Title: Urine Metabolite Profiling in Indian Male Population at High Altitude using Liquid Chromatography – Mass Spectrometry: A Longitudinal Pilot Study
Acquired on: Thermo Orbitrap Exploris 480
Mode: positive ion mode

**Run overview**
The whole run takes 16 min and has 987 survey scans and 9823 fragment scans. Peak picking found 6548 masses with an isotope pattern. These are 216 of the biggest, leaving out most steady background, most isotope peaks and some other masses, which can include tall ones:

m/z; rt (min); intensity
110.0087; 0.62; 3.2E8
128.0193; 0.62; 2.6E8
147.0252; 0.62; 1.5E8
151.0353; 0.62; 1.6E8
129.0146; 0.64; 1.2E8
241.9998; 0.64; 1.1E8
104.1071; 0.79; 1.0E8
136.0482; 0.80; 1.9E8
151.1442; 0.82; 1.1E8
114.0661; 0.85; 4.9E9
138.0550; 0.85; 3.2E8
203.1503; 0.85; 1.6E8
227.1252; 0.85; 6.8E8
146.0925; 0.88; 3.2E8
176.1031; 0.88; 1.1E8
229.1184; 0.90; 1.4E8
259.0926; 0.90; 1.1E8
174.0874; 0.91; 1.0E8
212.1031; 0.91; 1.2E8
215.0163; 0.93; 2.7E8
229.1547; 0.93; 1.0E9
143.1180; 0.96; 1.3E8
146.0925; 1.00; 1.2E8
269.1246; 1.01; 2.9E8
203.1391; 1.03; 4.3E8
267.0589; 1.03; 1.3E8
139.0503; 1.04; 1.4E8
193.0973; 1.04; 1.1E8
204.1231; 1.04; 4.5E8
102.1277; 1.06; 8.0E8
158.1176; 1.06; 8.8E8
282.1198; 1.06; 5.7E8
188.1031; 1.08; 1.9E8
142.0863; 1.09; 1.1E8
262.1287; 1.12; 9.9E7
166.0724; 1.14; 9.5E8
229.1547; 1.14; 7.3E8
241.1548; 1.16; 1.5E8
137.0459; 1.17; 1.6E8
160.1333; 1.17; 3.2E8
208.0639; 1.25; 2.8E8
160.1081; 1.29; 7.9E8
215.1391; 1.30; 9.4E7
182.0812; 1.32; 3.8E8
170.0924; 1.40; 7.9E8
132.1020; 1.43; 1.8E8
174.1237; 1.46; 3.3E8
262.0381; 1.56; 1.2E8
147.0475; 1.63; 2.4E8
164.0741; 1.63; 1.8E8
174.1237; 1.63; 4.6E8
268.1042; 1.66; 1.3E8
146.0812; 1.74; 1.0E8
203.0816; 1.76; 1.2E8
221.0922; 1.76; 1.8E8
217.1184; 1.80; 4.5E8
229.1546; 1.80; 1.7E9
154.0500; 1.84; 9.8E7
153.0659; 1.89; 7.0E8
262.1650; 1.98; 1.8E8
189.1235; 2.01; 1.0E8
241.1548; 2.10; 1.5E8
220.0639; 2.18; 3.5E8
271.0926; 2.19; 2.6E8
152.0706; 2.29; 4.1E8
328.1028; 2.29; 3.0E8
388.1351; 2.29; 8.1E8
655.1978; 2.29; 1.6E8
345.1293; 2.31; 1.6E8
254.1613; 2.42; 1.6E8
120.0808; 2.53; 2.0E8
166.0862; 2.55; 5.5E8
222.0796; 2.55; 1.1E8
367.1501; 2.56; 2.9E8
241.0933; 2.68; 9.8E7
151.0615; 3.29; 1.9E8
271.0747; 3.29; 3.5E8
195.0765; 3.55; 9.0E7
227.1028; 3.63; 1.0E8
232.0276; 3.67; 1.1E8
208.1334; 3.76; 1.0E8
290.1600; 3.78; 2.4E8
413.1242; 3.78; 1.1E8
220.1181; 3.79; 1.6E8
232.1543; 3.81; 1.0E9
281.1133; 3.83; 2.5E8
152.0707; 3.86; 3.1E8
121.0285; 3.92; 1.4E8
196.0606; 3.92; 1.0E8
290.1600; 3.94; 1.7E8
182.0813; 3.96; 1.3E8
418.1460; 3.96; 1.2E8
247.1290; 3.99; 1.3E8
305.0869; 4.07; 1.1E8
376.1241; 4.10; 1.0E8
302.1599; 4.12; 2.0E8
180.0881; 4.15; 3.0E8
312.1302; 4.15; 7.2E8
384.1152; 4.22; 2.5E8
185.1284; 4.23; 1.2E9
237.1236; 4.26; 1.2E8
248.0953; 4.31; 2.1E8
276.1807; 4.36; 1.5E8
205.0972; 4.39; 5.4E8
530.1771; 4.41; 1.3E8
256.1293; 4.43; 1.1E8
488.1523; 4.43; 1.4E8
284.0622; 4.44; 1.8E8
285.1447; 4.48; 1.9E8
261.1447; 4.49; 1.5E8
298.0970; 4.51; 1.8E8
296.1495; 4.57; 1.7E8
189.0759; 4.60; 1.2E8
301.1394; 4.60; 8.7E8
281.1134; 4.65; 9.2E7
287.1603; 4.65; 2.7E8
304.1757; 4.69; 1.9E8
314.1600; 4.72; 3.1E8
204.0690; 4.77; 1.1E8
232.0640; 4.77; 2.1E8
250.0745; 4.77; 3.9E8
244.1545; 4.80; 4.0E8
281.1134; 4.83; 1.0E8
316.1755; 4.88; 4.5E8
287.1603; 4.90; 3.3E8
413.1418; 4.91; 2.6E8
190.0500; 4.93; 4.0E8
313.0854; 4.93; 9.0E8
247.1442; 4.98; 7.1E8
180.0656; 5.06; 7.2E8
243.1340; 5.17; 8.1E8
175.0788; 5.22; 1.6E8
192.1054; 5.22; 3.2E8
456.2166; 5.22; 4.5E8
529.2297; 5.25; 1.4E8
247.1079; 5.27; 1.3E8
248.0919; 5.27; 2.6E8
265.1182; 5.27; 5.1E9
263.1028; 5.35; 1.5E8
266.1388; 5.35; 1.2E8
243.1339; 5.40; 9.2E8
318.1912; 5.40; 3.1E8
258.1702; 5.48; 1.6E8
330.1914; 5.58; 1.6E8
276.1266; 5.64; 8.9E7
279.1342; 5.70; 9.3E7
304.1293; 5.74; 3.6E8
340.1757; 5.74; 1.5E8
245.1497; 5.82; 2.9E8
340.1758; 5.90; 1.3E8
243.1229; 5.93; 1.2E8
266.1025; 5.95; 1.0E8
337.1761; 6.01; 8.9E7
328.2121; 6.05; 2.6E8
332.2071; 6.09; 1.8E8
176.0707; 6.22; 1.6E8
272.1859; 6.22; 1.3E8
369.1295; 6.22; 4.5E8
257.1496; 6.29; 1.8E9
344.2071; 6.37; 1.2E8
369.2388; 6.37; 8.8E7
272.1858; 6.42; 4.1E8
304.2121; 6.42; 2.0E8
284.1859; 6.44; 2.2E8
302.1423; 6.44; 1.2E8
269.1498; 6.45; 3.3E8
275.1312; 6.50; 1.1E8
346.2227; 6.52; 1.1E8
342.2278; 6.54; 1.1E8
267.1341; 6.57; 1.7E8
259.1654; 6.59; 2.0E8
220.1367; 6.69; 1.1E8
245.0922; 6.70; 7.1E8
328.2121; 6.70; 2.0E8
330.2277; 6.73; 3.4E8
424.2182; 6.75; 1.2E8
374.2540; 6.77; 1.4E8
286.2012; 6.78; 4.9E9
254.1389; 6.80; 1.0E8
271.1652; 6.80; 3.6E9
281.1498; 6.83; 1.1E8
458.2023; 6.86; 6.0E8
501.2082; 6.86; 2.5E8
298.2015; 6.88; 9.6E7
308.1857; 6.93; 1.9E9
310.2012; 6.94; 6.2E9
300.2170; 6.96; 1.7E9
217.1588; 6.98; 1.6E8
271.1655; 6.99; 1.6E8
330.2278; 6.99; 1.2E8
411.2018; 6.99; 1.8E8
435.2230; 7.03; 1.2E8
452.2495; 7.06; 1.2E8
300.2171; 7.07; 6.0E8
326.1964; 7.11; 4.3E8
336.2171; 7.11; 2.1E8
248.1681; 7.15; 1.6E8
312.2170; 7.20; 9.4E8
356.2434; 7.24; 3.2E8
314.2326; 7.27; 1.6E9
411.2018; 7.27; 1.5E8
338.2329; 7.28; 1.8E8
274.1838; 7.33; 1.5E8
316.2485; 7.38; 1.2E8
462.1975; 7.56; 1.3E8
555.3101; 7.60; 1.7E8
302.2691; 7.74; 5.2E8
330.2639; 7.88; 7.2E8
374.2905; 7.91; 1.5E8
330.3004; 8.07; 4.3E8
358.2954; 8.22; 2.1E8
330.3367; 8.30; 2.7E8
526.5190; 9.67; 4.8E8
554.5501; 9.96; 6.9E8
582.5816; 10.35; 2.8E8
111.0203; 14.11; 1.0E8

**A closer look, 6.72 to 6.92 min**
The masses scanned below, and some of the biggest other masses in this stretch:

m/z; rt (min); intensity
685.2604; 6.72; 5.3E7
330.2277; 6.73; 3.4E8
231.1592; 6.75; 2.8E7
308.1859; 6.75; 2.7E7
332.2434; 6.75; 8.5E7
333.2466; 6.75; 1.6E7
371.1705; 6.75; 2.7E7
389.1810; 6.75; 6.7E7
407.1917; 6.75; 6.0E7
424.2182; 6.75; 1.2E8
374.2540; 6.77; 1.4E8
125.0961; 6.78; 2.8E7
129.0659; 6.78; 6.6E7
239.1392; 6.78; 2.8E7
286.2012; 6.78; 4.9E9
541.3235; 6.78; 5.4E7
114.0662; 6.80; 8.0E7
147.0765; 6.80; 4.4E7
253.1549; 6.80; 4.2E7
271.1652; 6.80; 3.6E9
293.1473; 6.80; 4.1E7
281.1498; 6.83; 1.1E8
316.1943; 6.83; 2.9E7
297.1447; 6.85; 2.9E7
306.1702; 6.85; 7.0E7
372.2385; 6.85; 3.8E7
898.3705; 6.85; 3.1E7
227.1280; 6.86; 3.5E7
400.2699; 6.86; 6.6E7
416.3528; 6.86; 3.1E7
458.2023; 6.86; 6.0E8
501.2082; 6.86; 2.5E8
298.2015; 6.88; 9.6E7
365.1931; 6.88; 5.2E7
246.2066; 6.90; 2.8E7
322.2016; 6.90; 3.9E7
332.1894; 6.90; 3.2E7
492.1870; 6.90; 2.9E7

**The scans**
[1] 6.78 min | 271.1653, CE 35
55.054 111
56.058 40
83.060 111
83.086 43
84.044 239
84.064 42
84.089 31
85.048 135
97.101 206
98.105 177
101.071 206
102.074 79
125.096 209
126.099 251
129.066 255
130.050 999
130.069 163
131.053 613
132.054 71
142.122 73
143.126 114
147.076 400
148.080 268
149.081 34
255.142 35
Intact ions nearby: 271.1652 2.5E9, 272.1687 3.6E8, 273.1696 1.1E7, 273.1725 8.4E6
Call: A weak lead: FA 8:1 amide of glutamine, C13H22N2O4, [M+H]+. (p = 0.64).
Peaks: 55.054 C4H7+; 83.060 C4H7N2+ (loss of C9H16O4); 83.086 C6H11+ (loss of C7H12N2O4); 84.044 C4H6NO+ (loss of C9H17NO3); 97.101 C7H13+ (loss of C6H10N2O4); 101.071 C4H9N2O+ (loss of C9H14O3); 125.096 C8H13O+ (loss of C5H10N2O3); 129.066 C5H9N2O2+ (loss of C8H14O2); 130.050 C5H8NO3+ (loss of C8H15NO); 142.122 C8H16NO+ (loss of C5H7NO3); 147.076 C5H11N2O3+ (loss of C8H12O)

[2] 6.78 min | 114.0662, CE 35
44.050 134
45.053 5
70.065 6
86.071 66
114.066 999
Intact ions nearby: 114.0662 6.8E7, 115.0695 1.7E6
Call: Likely formula C4H7N3O ([M+H]+, ion C4H8N3O+). (p = 0.89).
Peaks: 44.050 C2H6N+ (loss of C2H2N2O); 86.071 C3H8N3+ (loss of CO); 114.066 C4H8N3O+ (precursor)
Possible structures for C4H7N3O [M+H]+ (probability): Creatinine, Cn1cc(O)nc1N: 0.20; none of these: 0.80

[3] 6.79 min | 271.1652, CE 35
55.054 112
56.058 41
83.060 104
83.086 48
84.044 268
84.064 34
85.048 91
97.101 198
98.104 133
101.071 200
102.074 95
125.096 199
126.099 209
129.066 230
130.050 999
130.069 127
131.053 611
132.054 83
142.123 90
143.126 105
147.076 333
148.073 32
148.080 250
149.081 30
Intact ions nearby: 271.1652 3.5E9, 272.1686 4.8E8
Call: A weak lead: FA 8:1 amide of glutamine, C13H22N2O4, [M+H]+. (p = 0.64).
Peaks: 55.054 C4H7+; 83.060 C4H7N2+ (loss of C9H16O4); 83.086 C6H11+ (loss of C7H12N2O4); 84.044 C4H6NO+ (loss of C9H17NO3); 97.101 C7H13+ (loss of C6H10N2O4); 101.071 C4H9N2O+ (loss of C9H14O3); 125.096 C8H13O+ (loss of C5H10N2O3); 129.066 C5H9N2O2+ (loss of C8H14O2); 130.050 C5H8NO3+ (loss of C8H15NO); 142.123 C8H16NO+ (loss of C5H7NO3); 147.076 C5H11N2O3+ (loss of C8H12O)

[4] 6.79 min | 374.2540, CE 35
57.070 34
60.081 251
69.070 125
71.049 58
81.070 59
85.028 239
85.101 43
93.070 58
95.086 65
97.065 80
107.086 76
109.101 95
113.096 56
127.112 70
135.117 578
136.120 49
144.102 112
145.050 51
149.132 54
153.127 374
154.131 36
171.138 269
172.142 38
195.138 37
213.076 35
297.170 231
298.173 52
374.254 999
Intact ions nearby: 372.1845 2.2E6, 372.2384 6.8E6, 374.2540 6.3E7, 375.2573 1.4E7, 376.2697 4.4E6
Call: Level 3: CAR 12:1;O2 | C19H35NO6 | [M+H]+.
Peaks: 57.070 C4H9+; 60.081 C3H10N+; 69.070 C5H9+; 71.049 C4H7O+; 81.070 C6H9+; 85.028 C4H5O2+; 85.101 C6H13+; 93.070 C7H9+; 95.086 C7H11+; 97.065 C6H9O+; 107.086 C8H11+; 109.101 C8H13+; 113.096 C7H13O+; 127.112 C8H15O+; 135.117 C10H15+; 144.102 C7H14NO2+; 145.050 C6H9O4+; 149.132 C11H17+; 153.127 C10H17O+; 171.138 C10H19O2+; 195.138 C12H19O2+ (loss of C7H17NO4); 297.170 C16H25O5+; 374.254 C19H36NO6+ (precursor)

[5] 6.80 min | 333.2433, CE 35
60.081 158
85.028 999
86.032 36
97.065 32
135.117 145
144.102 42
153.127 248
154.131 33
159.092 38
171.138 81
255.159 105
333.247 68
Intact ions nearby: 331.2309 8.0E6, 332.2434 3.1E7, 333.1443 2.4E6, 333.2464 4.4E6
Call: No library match. No confident formula. By mass alone: 171.138 C10H19O2+, 153.127 C10H17O+, 135.117 C10H15+, 85.028 C4H5O2+, 60.081 C3H10N+. Possible markers: 85.028 (the acylcarnitine marker).

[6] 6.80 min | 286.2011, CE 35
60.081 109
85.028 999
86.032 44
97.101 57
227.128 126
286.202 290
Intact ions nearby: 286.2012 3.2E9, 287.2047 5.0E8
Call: Ion formula C15H28NO4+; adduct and structure open. (p = 1.00). Class: Fatty Acyls.
Peaks: 60.081 C3H10N+; 85.028 C4H5O2+; 97.101 C7H13+ (loss of C8H15NO4); 227.128 C12H19O4+ (loss of C3H9N); 286.202 C15H28NO4+ (precursor)

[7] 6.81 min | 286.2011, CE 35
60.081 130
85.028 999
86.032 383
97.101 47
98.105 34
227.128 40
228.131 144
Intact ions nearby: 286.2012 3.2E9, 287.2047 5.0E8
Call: CAR 8:1, C15H27NO4, [M+H]+; acylcarnitine by its class-specific fragments.
Peaks: 60.081 C3H10N+; 85.028 C4H5O2+; 97.101 C7H13+ (loss of C8H15NO4); 227.128 C12H19O4+ (loss of C3H9N)

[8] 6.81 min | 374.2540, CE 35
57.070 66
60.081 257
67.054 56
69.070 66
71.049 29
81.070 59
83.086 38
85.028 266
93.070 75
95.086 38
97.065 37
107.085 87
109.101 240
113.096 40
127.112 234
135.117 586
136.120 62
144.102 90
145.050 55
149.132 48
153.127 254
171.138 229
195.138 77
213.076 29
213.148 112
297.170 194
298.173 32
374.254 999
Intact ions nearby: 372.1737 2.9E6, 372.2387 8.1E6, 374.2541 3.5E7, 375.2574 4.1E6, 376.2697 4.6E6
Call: Fragments are those of a acylcarnitine. Mass fits CAR 12:1;O2, C19H35NO6, as [M+H]+. The places of the oxygens and of any double bond are not determined.
Peaks: 57.070 C4H9+; 60.081 C3H10N+; 67.054 C5H7+; 69.070 C5H9+; 71.049 C4H7O+; 81.070 C6H9+; 83.086 C6H11+; 85.028 C4H5O2+; 93.070 C7H9+; 95.086 C7H11+; 97.065 C6H9O+; 107.085 C8H11+; 109.101 C8H13+; 113.096 C7H13O+; 127.112 C8H15O+; 135.117 C10H15+; 144.102 C7H14NO2+; 145.050 C6H9O4+; 149.132 C11H17+; 153.127 C10H17O+; 171.138 C10H19O2+; 195.138 C12H19O2+ (loss of C7H17NO4); 213.148 C12H21O3+ (loss of C7H15NO3); 297.170 C16H25O5+; 374.254 C19H36NO6+ (precursor)

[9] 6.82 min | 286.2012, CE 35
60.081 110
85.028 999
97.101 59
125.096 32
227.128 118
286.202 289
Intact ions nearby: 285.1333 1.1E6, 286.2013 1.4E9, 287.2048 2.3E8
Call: Ion formula C15H28NO4+; adduct and structure open. (p = 1.00). Class: Fatty Acyls.
Peaks: 60.081 C3H10N+; 85.028 C4H5O2+; 97.101 C7H13+ (loss of C8H15NO4); 227.128 C12H19O4+ (loss of C3H9N); 286.202 C15H28NO4+ (precursor)

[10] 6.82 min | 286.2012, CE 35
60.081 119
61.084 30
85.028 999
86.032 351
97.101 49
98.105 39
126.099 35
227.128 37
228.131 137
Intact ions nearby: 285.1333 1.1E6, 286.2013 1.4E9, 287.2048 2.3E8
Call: acylcarnitine; CAR 8:1; C15H27NO4; [M+H]+.
Peaks: 60.081 C3H10N+; 85.028 C4H5O2+; 97.101 C7H13+ (loss of C8H15NO4)

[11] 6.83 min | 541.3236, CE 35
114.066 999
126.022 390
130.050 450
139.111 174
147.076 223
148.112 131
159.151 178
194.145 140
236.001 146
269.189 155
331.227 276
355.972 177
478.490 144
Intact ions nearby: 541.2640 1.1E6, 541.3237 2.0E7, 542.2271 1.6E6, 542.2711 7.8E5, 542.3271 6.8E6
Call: Comes out with scan 1, and together they fit one molecule, C13H22N2O4, as [M+H]+ there and [2M+H]+ here. A weak lead: FA 8:1 amide of glutamine, C13H22N2O4, [2M+H]+. This ion alone may not settle the call. (p = 0.59).
Peaks: 114.066 C4H8N3O+; 130.050 C5H8NO3+; 139.111 C9H15O+; 147.076 C5H11N2O3+; 148.112 C10H14N+; 269.189 C17H23N3+•; 331.227 C21H31O3+

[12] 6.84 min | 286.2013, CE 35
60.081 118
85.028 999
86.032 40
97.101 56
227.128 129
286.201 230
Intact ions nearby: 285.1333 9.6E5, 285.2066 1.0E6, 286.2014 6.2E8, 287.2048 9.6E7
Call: Ion formula C15H28NO4+; adduct and structure open. (p = 1.00).
Peaks: 60.081 C3H10N+; 85.028 C4H5O2+; 97.101 C7H13+ (loss of C8H15NO4); 227.128 C12H19O4+ (loss of C3H9N); 286.201 C15H28NO4+ (precursor)

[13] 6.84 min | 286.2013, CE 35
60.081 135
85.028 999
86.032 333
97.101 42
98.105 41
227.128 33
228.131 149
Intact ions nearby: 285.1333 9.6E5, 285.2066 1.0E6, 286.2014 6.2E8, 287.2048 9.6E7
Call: acylcarnitine; CAR 8:1; C15H27NO4; [M+H]+.
Peaks: 60.081 C3H10N+; 85.028 C4H5O2+; 97.101 C7H13+ (loss of C8H15NO4)

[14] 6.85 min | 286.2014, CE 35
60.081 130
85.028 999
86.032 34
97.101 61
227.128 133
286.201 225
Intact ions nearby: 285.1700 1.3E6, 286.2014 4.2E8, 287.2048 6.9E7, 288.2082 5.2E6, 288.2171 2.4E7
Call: Ion formula C15H28NO4+; adduct and structure open. (p = 1.00). Class: Fatty Acyls.
Peaks: 60.081 C3H10N+; 85.028 C4H5O2+; 97.101 C7H13+ (loss of C8H15NO4); 227.128 C12H19O4+ (loss of C3H9N); 286.201 C15H28NO4+ (precursor)

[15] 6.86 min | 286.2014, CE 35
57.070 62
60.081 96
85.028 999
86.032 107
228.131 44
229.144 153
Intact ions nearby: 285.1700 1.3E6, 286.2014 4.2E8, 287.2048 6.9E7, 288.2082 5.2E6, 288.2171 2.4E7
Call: acylcarnitine; CAR 8:1; C15H27NO4; [M+H]+.
Peaks: 57.070 C4H9+; 60.081 C3H10N+; 85.028 C4H5O2+; 229.144 C12H21O4+ (loss of C3H7N)

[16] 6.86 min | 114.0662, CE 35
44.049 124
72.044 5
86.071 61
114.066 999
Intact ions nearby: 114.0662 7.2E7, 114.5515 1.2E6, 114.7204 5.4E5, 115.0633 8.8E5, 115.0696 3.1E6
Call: Likely formula C4H7N3O ([M+H]+, ion C4H8N3O+). (p = 0.86).
Peaks: 44.049 C2H6N+ (loss of C2H2N2O); 72.044 C3H6NO+ (loss of CH2N2); 86.071 C3H8N3+ (loss of CO); 114.066 C4H8N3O+ (precursor)
Possible structures for C4H7N3O [M+H]+ (probability): Creatinine, CN1CC(=O)NC1=N: 0.36; none of these: 0.64

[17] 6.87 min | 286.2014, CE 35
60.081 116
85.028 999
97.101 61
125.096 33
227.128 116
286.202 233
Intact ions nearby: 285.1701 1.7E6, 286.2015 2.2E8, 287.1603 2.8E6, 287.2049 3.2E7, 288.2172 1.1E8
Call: Ion formula C15H28NO4+; adduct and structure open. (p = 1.00).
Peaks: 60.081 C3H10N+; 85.028 C4H5O2+; 97.101 C7H13+ (loss of C8H15NO4); 227.128 C12H19O4+ (loss of C3H9N); 286.202 C15H28NO4+ (precursor)

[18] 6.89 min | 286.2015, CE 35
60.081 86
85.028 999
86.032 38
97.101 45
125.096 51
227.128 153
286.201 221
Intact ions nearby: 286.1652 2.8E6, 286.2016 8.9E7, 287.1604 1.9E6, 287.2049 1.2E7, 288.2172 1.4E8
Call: Ion formula C15H28NO4+; adduct and structure open. (p = 1.00). Class: Fatty Acyls.
Peaks: 60.081 C3H10N+; 85.028 C4H5O2+; 97.101 C7H13+ (loss of C8H15NO4); 125.096 C8H13O+ (loss of C7H15NO3); 227.128 C12H19O4+ (loss of C3H9N); 286.201 C15H28NO4+ (precursor)

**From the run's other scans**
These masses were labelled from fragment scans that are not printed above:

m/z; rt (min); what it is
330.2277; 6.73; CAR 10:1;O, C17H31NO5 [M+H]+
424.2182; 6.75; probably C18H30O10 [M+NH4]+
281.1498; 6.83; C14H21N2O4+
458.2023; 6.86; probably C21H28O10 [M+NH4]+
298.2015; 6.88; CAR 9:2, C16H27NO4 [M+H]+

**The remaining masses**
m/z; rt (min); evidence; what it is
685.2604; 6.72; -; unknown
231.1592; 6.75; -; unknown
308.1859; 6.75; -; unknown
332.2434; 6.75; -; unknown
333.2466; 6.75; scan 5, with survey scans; probably an isotope peak of 332.2434
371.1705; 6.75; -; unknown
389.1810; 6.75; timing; probably [M+H-H2O]+ of the molecule that gives 424.2182 (C18H30O10)
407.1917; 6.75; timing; probably [M+H]+ of the molecule that gives 424.2182 (C18H30O10)
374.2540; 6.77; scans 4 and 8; CAR 12:1;O2, C19H35NO6 [M+H]+
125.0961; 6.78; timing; probably an in-source fragment of the molecule that gives 271.1652 (tentatively FA 8:1 amide of glutamine)
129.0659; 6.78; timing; probably an in-source fragment of the molecule that gives 271.1652 (tentatively FA 8:1 amide of glutamine)
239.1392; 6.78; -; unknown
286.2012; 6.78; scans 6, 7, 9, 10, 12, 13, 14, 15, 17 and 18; CAR 8:1, C15H27NO4 [M+H]+
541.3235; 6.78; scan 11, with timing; probably [2M+H]+ of the molecule that gives 271.1652 (tentatively FA 8:1 amide of glutamine)
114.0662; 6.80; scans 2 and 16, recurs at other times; probably C4H7N3O [M+H]+ (perhaps background, or a peak's tail)
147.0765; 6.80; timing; probably an in-source fragment of the molecule that gives 271.1652 (tentatively FA 8:1 amide of glutamine)
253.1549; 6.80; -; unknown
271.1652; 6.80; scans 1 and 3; tentatively FA 8:1 amide of glutamine, C13H22N2O4 [M+H]+
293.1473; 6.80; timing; probably [M+Na]+ of the molecule that gives 271.1652 (tentatively FA 8:1 amide of glutamine)
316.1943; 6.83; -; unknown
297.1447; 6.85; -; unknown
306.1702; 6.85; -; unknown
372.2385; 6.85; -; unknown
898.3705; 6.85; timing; probably [2M+NH4]+ of the molecule that gives 458.2023 (C21H28O10)
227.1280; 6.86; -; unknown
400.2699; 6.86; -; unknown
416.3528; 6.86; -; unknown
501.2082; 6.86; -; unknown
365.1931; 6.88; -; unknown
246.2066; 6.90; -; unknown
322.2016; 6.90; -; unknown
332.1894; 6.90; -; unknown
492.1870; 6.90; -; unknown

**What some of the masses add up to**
- At 6.75 min, 3 masses probably come from one molecule, C18H30O10: 424.2182 [M+NH4]+, 407.1917 [M+H]+ and 389.1810 [M+H-H2O]+.
- At 6.80 min, 6 masses probably come from one molecule, tentatively FA 8:1 amide of glutamine (C13H22N2O4): 271.1652 [M+H]+, 293.1473 [M+Na]+, 541.3235 [2M+H]+, 125.0961 fragment, 129.0659 fragment and 147.0765 fragment.
- At 6.86 min, 2 masses probably come from one molecule, C21H28O10: 458.2023 [M+NH4]+ and 898.3705 [2M+NH4]+.